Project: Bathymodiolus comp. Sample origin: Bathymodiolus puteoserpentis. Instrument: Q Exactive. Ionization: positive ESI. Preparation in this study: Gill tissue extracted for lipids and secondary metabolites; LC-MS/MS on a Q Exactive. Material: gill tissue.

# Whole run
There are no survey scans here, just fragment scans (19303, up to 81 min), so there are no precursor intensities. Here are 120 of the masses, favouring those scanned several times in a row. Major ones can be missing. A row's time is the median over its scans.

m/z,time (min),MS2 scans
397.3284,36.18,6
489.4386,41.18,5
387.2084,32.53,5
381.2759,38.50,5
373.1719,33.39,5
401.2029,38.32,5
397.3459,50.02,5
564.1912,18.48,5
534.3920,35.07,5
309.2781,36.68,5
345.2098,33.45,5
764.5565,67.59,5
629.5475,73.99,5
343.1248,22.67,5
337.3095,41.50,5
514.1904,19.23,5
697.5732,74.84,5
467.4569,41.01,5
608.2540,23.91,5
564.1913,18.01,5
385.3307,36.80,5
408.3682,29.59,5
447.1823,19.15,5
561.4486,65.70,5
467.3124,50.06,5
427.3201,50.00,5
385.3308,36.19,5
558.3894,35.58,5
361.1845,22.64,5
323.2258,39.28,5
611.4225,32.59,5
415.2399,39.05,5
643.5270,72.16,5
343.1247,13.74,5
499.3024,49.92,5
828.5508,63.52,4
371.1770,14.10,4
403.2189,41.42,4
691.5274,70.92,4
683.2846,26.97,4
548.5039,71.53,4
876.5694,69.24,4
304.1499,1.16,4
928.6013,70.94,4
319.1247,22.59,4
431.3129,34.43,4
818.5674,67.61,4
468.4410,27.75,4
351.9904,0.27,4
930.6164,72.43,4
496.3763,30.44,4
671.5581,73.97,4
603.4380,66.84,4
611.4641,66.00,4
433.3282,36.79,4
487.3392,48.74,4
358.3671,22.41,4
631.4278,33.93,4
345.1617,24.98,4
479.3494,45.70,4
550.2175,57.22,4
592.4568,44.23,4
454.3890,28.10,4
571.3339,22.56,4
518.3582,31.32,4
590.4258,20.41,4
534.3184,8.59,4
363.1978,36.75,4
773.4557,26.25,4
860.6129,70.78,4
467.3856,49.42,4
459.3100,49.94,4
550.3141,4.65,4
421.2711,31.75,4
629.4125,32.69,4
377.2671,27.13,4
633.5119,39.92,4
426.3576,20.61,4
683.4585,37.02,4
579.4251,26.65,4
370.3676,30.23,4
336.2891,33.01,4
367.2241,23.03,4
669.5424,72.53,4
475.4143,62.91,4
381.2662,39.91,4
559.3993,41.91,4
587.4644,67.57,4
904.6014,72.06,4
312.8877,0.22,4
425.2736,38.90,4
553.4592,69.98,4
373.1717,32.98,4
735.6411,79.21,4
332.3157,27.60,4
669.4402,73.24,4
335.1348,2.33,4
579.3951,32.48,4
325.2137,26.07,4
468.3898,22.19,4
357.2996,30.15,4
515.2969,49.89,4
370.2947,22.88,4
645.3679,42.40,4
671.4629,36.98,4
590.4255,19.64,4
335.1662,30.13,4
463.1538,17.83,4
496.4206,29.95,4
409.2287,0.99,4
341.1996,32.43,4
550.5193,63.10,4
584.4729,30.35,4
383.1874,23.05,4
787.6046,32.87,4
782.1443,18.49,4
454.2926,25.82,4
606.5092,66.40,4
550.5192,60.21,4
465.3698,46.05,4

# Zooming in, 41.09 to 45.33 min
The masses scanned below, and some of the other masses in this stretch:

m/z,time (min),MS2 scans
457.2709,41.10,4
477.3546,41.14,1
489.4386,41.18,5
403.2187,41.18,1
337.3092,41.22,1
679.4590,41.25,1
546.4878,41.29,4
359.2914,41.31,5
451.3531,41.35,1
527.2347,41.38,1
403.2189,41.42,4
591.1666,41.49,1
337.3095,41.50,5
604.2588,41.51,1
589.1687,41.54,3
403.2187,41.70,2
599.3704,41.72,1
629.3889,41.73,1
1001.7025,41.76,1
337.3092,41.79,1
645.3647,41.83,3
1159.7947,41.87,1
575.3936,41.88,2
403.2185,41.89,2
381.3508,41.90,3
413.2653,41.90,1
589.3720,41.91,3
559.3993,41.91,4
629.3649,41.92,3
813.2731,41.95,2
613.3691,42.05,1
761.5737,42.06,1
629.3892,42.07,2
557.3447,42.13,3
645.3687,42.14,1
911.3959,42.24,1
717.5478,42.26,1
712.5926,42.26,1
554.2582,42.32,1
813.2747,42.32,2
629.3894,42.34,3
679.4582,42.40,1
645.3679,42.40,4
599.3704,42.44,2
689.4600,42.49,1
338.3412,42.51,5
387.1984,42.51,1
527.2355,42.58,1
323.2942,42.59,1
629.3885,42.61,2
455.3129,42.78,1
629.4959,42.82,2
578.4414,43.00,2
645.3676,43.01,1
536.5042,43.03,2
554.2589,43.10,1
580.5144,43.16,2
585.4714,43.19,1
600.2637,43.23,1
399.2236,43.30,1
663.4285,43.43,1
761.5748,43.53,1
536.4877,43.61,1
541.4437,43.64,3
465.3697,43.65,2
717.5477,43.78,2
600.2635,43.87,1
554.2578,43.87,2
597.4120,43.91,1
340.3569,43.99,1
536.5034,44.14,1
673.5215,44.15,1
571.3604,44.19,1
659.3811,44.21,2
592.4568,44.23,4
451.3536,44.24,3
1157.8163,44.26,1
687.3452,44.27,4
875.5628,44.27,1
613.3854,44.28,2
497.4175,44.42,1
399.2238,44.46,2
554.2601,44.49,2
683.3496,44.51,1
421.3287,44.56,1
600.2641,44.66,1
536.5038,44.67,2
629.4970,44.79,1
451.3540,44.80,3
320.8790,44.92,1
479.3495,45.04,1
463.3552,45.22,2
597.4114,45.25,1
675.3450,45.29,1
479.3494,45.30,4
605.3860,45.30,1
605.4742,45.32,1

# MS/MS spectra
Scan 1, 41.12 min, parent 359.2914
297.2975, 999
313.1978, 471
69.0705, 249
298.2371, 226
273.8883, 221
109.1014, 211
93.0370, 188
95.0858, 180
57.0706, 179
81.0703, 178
The ion is C22H40NaO2+. This ion alone may not settle the call.

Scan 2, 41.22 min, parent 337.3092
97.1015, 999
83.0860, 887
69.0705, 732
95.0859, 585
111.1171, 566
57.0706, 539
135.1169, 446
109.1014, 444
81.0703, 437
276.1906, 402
C22H41O2+; most likely C22H40O2 as [M+H]+. No structure assigned. Confidence 0.96.
Assigned peaks: 57.0706 C4H9+; 69.0705 C5H9+; 81.0703 C6H9+; 83.0860 C6H11+; 95.0859 C7H11+; 97.1015 C7H13+; 109.1014 C8H13+; 111.1171 C8H15+; 135.1169 C10H15+

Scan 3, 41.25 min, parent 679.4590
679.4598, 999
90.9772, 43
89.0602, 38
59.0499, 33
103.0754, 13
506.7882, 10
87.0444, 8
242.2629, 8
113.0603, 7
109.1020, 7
Best ion formula, uncertain: C33H68NaO12+. Confidence 0.87. Likely class: Organooxygen compounds. This ion alone may not settle the call.
Assigned peaks: 59.0499 C3H7O+; 87.0444 C4H7O2+; 89.0602 C4H9O2+; 103.0754 C5H11O2+; 109.1020 C8H13+; 113.0603 C6H9O2+; 679.4598 C33H68NaO12+ precursor

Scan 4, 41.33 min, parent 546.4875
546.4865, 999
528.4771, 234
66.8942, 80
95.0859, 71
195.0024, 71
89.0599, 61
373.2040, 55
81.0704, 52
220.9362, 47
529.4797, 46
Best ion formula, uncertain: C35H64NO3+.

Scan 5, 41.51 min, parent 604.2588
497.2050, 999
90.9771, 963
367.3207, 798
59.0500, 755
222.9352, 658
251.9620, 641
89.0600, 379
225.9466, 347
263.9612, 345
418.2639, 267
Fragments with one fitting formula: 89.0600 C4H9O2+. Possible markers: 89.0600 (polyethylene glycol unit).

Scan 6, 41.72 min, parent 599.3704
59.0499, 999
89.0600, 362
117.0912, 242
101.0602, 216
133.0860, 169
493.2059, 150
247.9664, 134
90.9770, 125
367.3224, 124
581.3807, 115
C34H56KO6+; most likely C34H56O6 as [M+K]+. No structure assigned. Confidence 0.92. Likely class: Steroids and steroid derivatives. This ion alone may not settle the call.
Assigned peaks: 59.0499 C3H7O+; 101.0602 C5H9O2+; 117.0912 C6H13O2+; 367.3224 C23H43O3+

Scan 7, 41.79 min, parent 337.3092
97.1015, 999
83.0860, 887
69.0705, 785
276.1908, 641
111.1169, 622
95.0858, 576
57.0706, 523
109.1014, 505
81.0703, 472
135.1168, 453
C22H41O2+; most likely C22H40O2 as [M+H]+. No structure assigned. Confidence 0.96.
Assigned peaks: 57.0706 C4H9+; 69.0705 C5H9+; 81.0703 C6H9+; 83.0860 C6H11+; 95.0858 C7H11+; 97.1015 C7H13+; 109.1014 C8H13+; 111.1169 C8H15+; 135.1168 C10H15+

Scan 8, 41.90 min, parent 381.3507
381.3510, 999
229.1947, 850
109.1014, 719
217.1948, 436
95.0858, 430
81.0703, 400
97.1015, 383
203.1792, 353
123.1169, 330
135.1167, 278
The ion is C28H45+. Confidence 0.98. Likely class: Steroids and steroid derivatives.
Assigned peaks: 81.0703 C6H9+; 95.0858 C7H11+; 97.1015 C7H13+; 109.1014 C8H13+; 123.1169 C9H15+; 135.1167 C10H15+; 203.1792 C15H23+; 217.1948 C16H25+; 229.1947 C17H25+; 381.3510 C28H45+ precursor

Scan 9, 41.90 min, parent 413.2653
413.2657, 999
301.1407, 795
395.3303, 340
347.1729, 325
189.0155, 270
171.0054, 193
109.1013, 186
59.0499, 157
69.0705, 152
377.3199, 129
Best ion formula, uncertain: C24H38NaO4+. Confidence 0.87. Likely class: Benzene and substituted derivatives.
Assigned peaks: 59.0499 C3H7O+; 69.0705 C5H9+; 109.1013 C8H13+; 189.0155 C8H6NaO4+; 413.2657 C24H38NaO4+ precursor

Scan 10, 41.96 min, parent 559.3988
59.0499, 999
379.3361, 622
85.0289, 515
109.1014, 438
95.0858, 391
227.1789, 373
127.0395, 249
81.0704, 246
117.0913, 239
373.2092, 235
The ion is C34H55O6+. Confidence 0.93. Likely class: Steroids and steroid derivatives.
Assigned peaks: 59.0499 C3H7O+; 81.0704 C6H9+; 85.0289 C4H5O2+; 95.0858 C7H11+; 109.1014 C8H13+; 117.0913 C6H13O2+; 127.0395 C6H7O3+; 379.3361 C28H43+

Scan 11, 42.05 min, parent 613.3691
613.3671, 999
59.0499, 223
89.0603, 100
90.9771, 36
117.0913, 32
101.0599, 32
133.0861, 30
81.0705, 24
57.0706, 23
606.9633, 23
Fragments with one fitting formula: 133.0861 C6H13O3+, 117.0913 C6H13O2+, 101.0599 C5H9O2+, 89.0603 C4H9O2+, 81.0705 C6H9+, 57.0706 C4H9+. Possible markers: 89.0603 (polyethylene glycol unit).

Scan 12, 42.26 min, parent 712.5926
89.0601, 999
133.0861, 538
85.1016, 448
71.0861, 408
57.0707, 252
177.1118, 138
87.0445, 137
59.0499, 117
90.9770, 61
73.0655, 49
C38H82NO10+; most likely C38H78O10 as [M+NH4]+. No structure assigned. Confidence 0.98. Likely class: Organooxygen compounds.
Structure candidates for C38H78O10 [M+NH4]+, most likely first: CCCCCCCCCCCCCCCCCCCCOCCOCCOCCOCCOCCOCCOCCOCCOCCO (in silico): 0.14; CCCCCCCCCCCCCCCCCCOCCOCCOCCOCCOCCOCCOCCOCCOCCOCC: 0.05; CCCCCCCCCCCCCCCCCCOCC(C)OCC(C)OCCOCCOCCOCCOCCOCCOCCO (in silico): 0.03; none of these: 0.78
Assigned peaks: 57.0707 C4H9+; 59.0499 C3H7O+; 71.0861 C5H11+; 73.0655 C4H9O+; 85.1016 C6H13+; 87.0445 C4H7O2+

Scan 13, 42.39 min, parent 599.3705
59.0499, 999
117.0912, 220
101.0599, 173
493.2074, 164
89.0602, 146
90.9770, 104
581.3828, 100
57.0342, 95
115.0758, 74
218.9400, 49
C34H56KO6+; most likely C34H56O6 as [M+K]+. No structure assigned. Confidence 0.91. Likely class: Steroids and steroid derivatives. This ion alone may not settle the call.
Assigned peaks: 57.0342 C3H5O+; 59.0499 C3H7O+; 101.0599 C5H9O2+; 115.0758 C6H11O2+; 117.0912 C6H13O2+

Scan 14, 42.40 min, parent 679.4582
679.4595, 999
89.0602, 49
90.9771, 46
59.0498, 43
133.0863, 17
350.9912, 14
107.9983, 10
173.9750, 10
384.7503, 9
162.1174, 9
[M+Na]+ of C33H68O12; best candidate, uncertain: PPG (11), CC(O)COC(C)COC(C)COC(C)COC(C)COC(C)COC(C)COC(C)COC(C)COC(C)COC(C)CO. This ion alone may not settle the call. Confidence 0.66.
Assigned peaks: 59.0498 C3H7O+; 89.0602 C4H9O2+; 133.0863 C6H13O3+; 679.4595 C33H68NaO12+ precursor

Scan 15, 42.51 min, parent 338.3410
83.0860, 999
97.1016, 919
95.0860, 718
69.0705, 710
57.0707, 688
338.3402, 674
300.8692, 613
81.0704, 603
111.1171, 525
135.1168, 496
Ranked ion formulas (unconfirmed): C22H44NO+, score 0.71. If right, neutral C22H43NO, [M+H]+. Under C22H44NO+: fragment formulas: 135.1168 C10H15+, 111.1171 C8H15+, 97.1016 C7H13+, 95.0860 C7H11+, 83.0860 C6H11+, 81.0704 C6H9+, 69.0705 C5H9+, 57.0707 C4H9+.

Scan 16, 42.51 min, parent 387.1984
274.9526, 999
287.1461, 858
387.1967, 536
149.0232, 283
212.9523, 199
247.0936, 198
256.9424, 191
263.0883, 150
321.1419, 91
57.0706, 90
Unassigned.

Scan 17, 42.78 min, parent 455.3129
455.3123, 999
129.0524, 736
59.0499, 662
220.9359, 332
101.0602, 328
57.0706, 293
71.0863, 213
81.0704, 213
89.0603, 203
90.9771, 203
Fragments with one fitting formula: 101.0602 C5H9O2+, 89.0603 C4H9O2+, 81.0704 C6H9+, 71.0863 C5H11+, 57.0706 C4H9+. Possible markers: 89.0603 (polyethylene glycol unit).

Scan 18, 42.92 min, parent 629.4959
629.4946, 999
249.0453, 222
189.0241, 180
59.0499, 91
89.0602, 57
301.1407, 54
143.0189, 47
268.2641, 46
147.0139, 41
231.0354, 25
Fragments with one fitting formula: 89.0602 C4H9O2+. Possible markers: 89.0602 (polyethylene glycol unit).

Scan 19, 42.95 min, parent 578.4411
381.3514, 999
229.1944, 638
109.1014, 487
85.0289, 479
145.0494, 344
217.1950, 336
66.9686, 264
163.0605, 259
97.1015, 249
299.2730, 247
C34H60NO6+; most likely C34H56O6 as [M+NH4]+. No structure assigned. Confidence 0.97. Likely class: Steroids and steroid derivatives.
Assigned peaks: 85.0289 C4H5O2+; 97.1015 C7H13+; 109.1014 C8H13+; 145.0494 C6H9O4+; 163.0605 C6H11O5+; 217.1950 C16H25+; 381.3514 C28H45+

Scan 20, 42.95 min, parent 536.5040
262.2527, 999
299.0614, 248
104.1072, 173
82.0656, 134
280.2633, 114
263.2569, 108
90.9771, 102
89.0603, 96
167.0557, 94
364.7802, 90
The ion is C34H66NO3+.

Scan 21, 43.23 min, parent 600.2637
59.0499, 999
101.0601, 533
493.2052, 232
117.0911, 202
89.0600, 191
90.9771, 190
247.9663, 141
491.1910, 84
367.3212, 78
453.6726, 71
Fragments with one fitting formula: 117.0911 C6H13O2+, 101.0601 C5H9O2+, 89.0600 C4H9O2+, 59.0499 C3H7O+. Possible markers: 89.0600 (polyethylene glycol unit).

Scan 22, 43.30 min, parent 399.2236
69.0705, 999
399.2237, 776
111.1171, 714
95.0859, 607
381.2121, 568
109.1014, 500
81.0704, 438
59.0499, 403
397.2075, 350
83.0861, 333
Ranked ion formulas (unconfirmed): C18H31N4O6+, score 0.52. If right, neutral C18H30N4O6, [M+H]+. Under C18H31N4O6+: assigned product ions: 111.1171 C8H15+, 109.1014 C8H13+, 95.0859 C7H11+, 83.0861 C6H11+, 81.0704 C6H9+, 69.0705 C5H9+, 59.0499 C3H7O+.

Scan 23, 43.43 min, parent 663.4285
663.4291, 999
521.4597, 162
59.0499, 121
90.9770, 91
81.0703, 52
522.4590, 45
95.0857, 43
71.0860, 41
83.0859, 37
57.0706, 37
Fragments with one fitting formula: 95.0857 C7H11+, 83.0859 C6H11+, 81.0703 C6H9+, 71.0860 C5H11+.

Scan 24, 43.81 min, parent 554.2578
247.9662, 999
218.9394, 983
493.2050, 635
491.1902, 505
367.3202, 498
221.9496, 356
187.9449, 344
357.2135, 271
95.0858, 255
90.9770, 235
Fragments with one fitting formula: 95.0858 C7H11+.

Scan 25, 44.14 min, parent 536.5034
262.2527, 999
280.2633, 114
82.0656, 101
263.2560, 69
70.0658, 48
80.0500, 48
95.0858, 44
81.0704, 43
C34H66NO3+; most likely C34H65NO3 as [M+H]+. No structure assigned. Confidence 0.94. Likely class: Sphingolipids.
Assigned peaks: 70.0658 C4H8N+; 80.0500 C5H6N+; 81.0704 C6H9+; 82.0656 C5H8N+; 95.0858 C7H11+; 262.2527 C18H32N+; 280.2633 C18H34NO+

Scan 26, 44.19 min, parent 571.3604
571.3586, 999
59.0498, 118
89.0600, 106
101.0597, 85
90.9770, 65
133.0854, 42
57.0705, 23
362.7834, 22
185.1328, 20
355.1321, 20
Fragments with one fitting formula: 101.0597 C5H9O2+, 89.0600 C4H9O2+, 59.0498 C3H7O+, 57.0705 C4H9+. Possible markers: 89.0600 (polyethylene glycol unit).

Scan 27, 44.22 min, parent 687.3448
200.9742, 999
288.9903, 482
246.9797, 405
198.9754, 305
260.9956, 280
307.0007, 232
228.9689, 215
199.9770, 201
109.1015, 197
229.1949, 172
Fragments with one fitting formula: 109.1015 C8H13+.

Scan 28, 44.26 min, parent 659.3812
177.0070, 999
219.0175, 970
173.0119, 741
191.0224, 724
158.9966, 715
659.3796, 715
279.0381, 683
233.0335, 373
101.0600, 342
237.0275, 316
Fragments with one fitting formula: 101.0600 C5H9O2+.

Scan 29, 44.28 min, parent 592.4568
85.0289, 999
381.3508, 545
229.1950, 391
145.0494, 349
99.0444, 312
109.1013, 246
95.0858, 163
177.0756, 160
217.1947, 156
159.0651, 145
C35H62NO6+; most likely C35H58O6 as [M+NH4]+. No structure assigned. Confidence 0.93. Likely class: Steroids and steroid derivatives.
Assigned peaks: 85.0289 C4H5O2+; 95.0858 C7H11+; 99.0444 C5H7O2+; 109.1013 C8H13+; 145.0494 C6H9O4+; 159.0651 C7H11O4+; 177.0756 C7H13O5+; 229.1950 C17H25+

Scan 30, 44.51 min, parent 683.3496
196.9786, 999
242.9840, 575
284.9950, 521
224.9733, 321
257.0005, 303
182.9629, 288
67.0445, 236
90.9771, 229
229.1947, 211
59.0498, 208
Fragments with one fitting formula: 59.0498 C3H7O+.

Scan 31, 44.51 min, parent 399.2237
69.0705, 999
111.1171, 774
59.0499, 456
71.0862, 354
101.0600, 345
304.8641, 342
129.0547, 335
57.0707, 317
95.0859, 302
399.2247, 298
Fragments with one fitting formula: 129.0547 C6H9O3+, 111.1171 C8H15+, 101.0600 C5H9O2+, 95.0859 C7H11+, 71.0862 C5H11+, 69.0705 C5H9+.

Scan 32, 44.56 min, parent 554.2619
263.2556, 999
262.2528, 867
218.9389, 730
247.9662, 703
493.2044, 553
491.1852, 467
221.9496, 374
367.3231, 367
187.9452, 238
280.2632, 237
No confident match or formula.

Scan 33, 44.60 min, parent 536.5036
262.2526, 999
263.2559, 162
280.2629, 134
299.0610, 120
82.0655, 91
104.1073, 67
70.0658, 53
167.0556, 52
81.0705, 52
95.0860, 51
The ion is C34H66NO3+.

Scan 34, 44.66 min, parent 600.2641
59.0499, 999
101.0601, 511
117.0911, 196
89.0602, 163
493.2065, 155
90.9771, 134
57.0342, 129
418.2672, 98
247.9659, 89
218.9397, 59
Tentatively Lyoniresinol 9'-glucoside, COc1cc(C2c3c(cc(OC)c(O)c3OC)CC(CO)C2COC2OC(CO)C(O)C(O)C2O)cc(OC)c1O or a related isomer (C28H38O13, [M+NH4]+). This spectrum alone may not be enough to confirm it. Confidence 0.54.
Structure candidates for C28H38O13 [M+NH4]+, most likely first: Lyoniresinol 9'-glucoside, COc1cc(C2c3c(cc(OC)c(O)c3OC)CC(CO)C2COC2OC(CO)C(O)C(O)C2O)cc(OC)c1O: 0.30; Lyoniresinol 9-glucoside, COc1cc(C2c3c(cc(OC)c(O)c3OC)CC(COC3OC(CO)C(O)C(O)C3O)C2CO)cc(OC)c1O: 0.03; none of these: 0.67
Assigned peaks: 57.0342 C3H5O+; 59.0499 C3H7O+; 89.0602 C4H9O2+; 101.0601 C5H9O2+; 117.0911 C6H13O2+; 493.2065 C25H33O10+

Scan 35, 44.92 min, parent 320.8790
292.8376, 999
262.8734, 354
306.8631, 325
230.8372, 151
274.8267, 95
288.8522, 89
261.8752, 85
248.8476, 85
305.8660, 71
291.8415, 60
Reads as inorganic or metal-containing ion. Confidence 0.80.

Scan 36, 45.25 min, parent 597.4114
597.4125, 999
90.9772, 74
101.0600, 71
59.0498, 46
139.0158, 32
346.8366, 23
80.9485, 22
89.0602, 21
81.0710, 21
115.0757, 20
Fragments with one fitting formula: 115.0757 C6H11O2+, 101.0600 C5H9O2+, 89.0602 C4H9O2+, 59.0498 C3H7O+. Possible markers: 89.0602 (polyethylene glycol unit).

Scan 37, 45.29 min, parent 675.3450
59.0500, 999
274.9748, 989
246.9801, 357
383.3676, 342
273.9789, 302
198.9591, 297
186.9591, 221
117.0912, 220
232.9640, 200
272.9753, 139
Fragments with one fitting formula: 117.0912 C6H13O2+.

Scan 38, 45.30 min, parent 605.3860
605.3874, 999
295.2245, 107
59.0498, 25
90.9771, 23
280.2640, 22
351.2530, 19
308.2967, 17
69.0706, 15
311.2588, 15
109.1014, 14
Fragments with one fitting formula: 109.1014 C8H13+, 69.0706 C5H9+, 59.0498 C3H7O+.

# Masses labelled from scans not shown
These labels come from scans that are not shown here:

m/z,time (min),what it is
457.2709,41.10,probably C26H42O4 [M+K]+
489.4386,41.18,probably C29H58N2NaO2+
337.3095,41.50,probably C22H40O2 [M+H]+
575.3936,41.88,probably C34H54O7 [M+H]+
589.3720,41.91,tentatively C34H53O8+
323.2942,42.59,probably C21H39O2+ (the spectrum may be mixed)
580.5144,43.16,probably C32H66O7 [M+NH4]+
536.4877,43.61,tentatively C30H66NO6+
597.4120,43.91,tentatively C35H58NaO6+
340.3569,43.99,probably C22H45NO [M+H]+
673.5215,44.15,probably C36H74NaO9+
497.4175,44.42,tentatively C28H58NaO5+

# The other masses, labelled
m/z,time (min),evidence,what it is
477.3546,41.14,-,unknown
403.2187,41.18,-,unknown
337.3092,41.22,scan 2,probably C22H40O2 [M+H]+
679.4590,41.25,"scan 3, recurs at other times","tentatively C33H68NaO12+ (perhaps background, or a peak's tail)"
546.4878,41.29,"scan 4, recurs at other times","tentatively C35H64NO3+ (perhaps background, or a peak's tail)"
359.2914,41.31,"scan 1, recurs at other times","probably C22H40NaO2+ (perhaps background, or a peak's tail)"
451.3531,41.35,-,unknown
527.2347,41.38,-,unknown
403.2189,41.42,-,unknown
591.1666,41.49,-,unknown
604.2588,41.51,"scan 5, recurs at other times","unknown (perhaps background, or a peak's tail)"
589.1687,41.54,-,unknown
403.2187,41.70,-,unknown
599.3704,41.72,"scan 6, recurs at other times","probably C34H56O6 [M+K]+ (perhaps background, or a peak's tail)"
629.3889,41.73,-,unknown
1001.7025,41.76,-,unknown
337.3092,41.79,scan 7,probably C22H40O2 [M+H]+
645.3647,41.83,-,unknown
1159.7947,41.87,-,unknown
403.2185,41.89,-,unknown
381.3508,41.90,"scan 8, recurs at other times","C28H45+ (perhaps background, or a peak's tail)"
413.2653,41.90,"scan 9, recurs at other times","tentatively C24H38NaO4+ (perhaps background, or a peak's tail)"
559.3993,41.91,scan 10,C34H55O6+
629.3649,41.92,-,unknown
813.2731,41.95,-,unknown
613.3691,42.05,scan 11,unknown
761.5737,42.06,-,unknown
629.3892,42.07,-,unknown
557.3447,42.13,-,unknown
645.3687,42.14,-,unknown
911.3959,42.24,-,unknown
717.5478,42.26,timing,probably [M+Na]+ of the molecule that gives 712.5926 (C38H78O10)
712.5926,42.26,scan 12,probably C38H78O10 [M+NH4]+
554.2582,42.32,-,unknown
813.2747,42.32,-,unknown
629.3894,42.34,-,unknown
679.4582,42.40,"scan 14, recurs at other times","tentatively PPG (11), C33H68O12 [M+Na]+, usually a lab contaminant (perhaps background, or a peak's tail)"
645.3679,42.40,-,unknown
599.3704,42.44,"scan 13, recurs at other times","probably C34H56O6 [M+K]+ (perhaps background, or a peak's tail)"
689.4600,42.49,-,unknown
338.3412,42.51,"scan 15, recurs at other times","unknown (perhaps background, or a peak's tail)"
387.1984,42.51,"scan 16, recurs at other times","unknown (perhaps background, or a peak's tail)"
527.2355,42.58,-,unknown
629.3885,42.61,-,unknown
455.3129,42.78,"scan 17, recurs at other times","unknown (perhaps background, or a peak's tail)"
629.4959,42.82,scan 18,unknown
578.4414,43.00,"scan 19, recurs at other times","probably C34H56O6 [M+NH4]+ (perhaps background, or a peak's tail)"
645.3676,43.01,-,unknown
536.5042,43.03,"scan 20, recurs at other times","probably C34H66NO3+ (perhaps background, or a peak's tail)"
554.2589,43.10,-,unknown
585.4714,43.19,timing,probably [M+Na]+ of the molecule that gives 580.5144 (C32H66O7)
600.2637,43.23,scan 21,unknown
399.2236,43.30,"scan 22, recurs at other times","unknown (perhaps background, or a peak's tail)"
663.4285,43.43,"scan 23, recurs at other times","unknown (perhaps background, or a peak's tail)"
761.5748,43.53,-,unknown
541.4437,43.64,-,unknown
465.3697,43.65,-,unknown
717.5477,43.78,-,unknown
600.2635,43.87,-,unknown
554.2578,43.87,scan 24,unknown
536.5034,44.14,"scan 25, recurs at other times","probably C34H65NO3 [M+H]+ (perhaps background, or a peak's tail)"
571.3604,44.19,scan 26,unknown
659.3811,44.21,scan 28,unknown
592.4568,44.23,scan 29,probably C35H58O6 [M+NH4]+
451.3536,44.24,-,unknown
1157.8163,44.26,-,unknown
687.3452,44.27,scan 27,unknown
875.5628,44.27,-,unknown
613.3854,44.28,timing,probably [M+K]+ of the molecule that gives 592.4568 (C35H58O6)
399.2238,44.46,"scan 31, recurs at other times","unknown (perhaps background, or a peak's tail)"
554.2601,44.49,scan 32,unknown
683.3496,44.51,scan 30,unknown
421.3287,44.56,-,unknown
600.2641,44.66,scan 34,"tentatively Lyoniresinol 9'-glucoside or an isomer, C28H38O13 [M+NH4]+"
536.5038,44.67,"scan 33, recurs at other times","probably C34H66NO3+ (perhaps background, or a peak's tail)"
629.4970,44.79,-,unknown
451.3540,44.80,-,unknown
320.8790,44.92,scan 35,probably an inorganic or metal-containing ion
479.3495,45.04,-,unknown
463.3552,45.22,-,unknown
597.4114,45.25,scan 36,unknown
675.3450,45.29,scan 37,unknown
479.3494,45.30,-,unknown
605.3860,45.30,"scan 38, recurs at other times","unknown (perhaps background, or a peak's tail)"
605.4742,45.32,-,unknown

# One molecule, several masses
- At 42.26 min, 2 masses probably come from one molecule, C38H78O10: 712.5926 [M+NH4]+ and 717.5478 [M+Na]+.
- At 43.16 min, 2 masses probably come from one molecule, C32H66O7: 580.5144 [M+NH4]+ and 585.4714 [M+Na]+.
- At 44.23 min, 2 masses probably come from one molecule, C35H58O6: 592.4568 [M+NH4]+ and 613.3854 [M+K]+.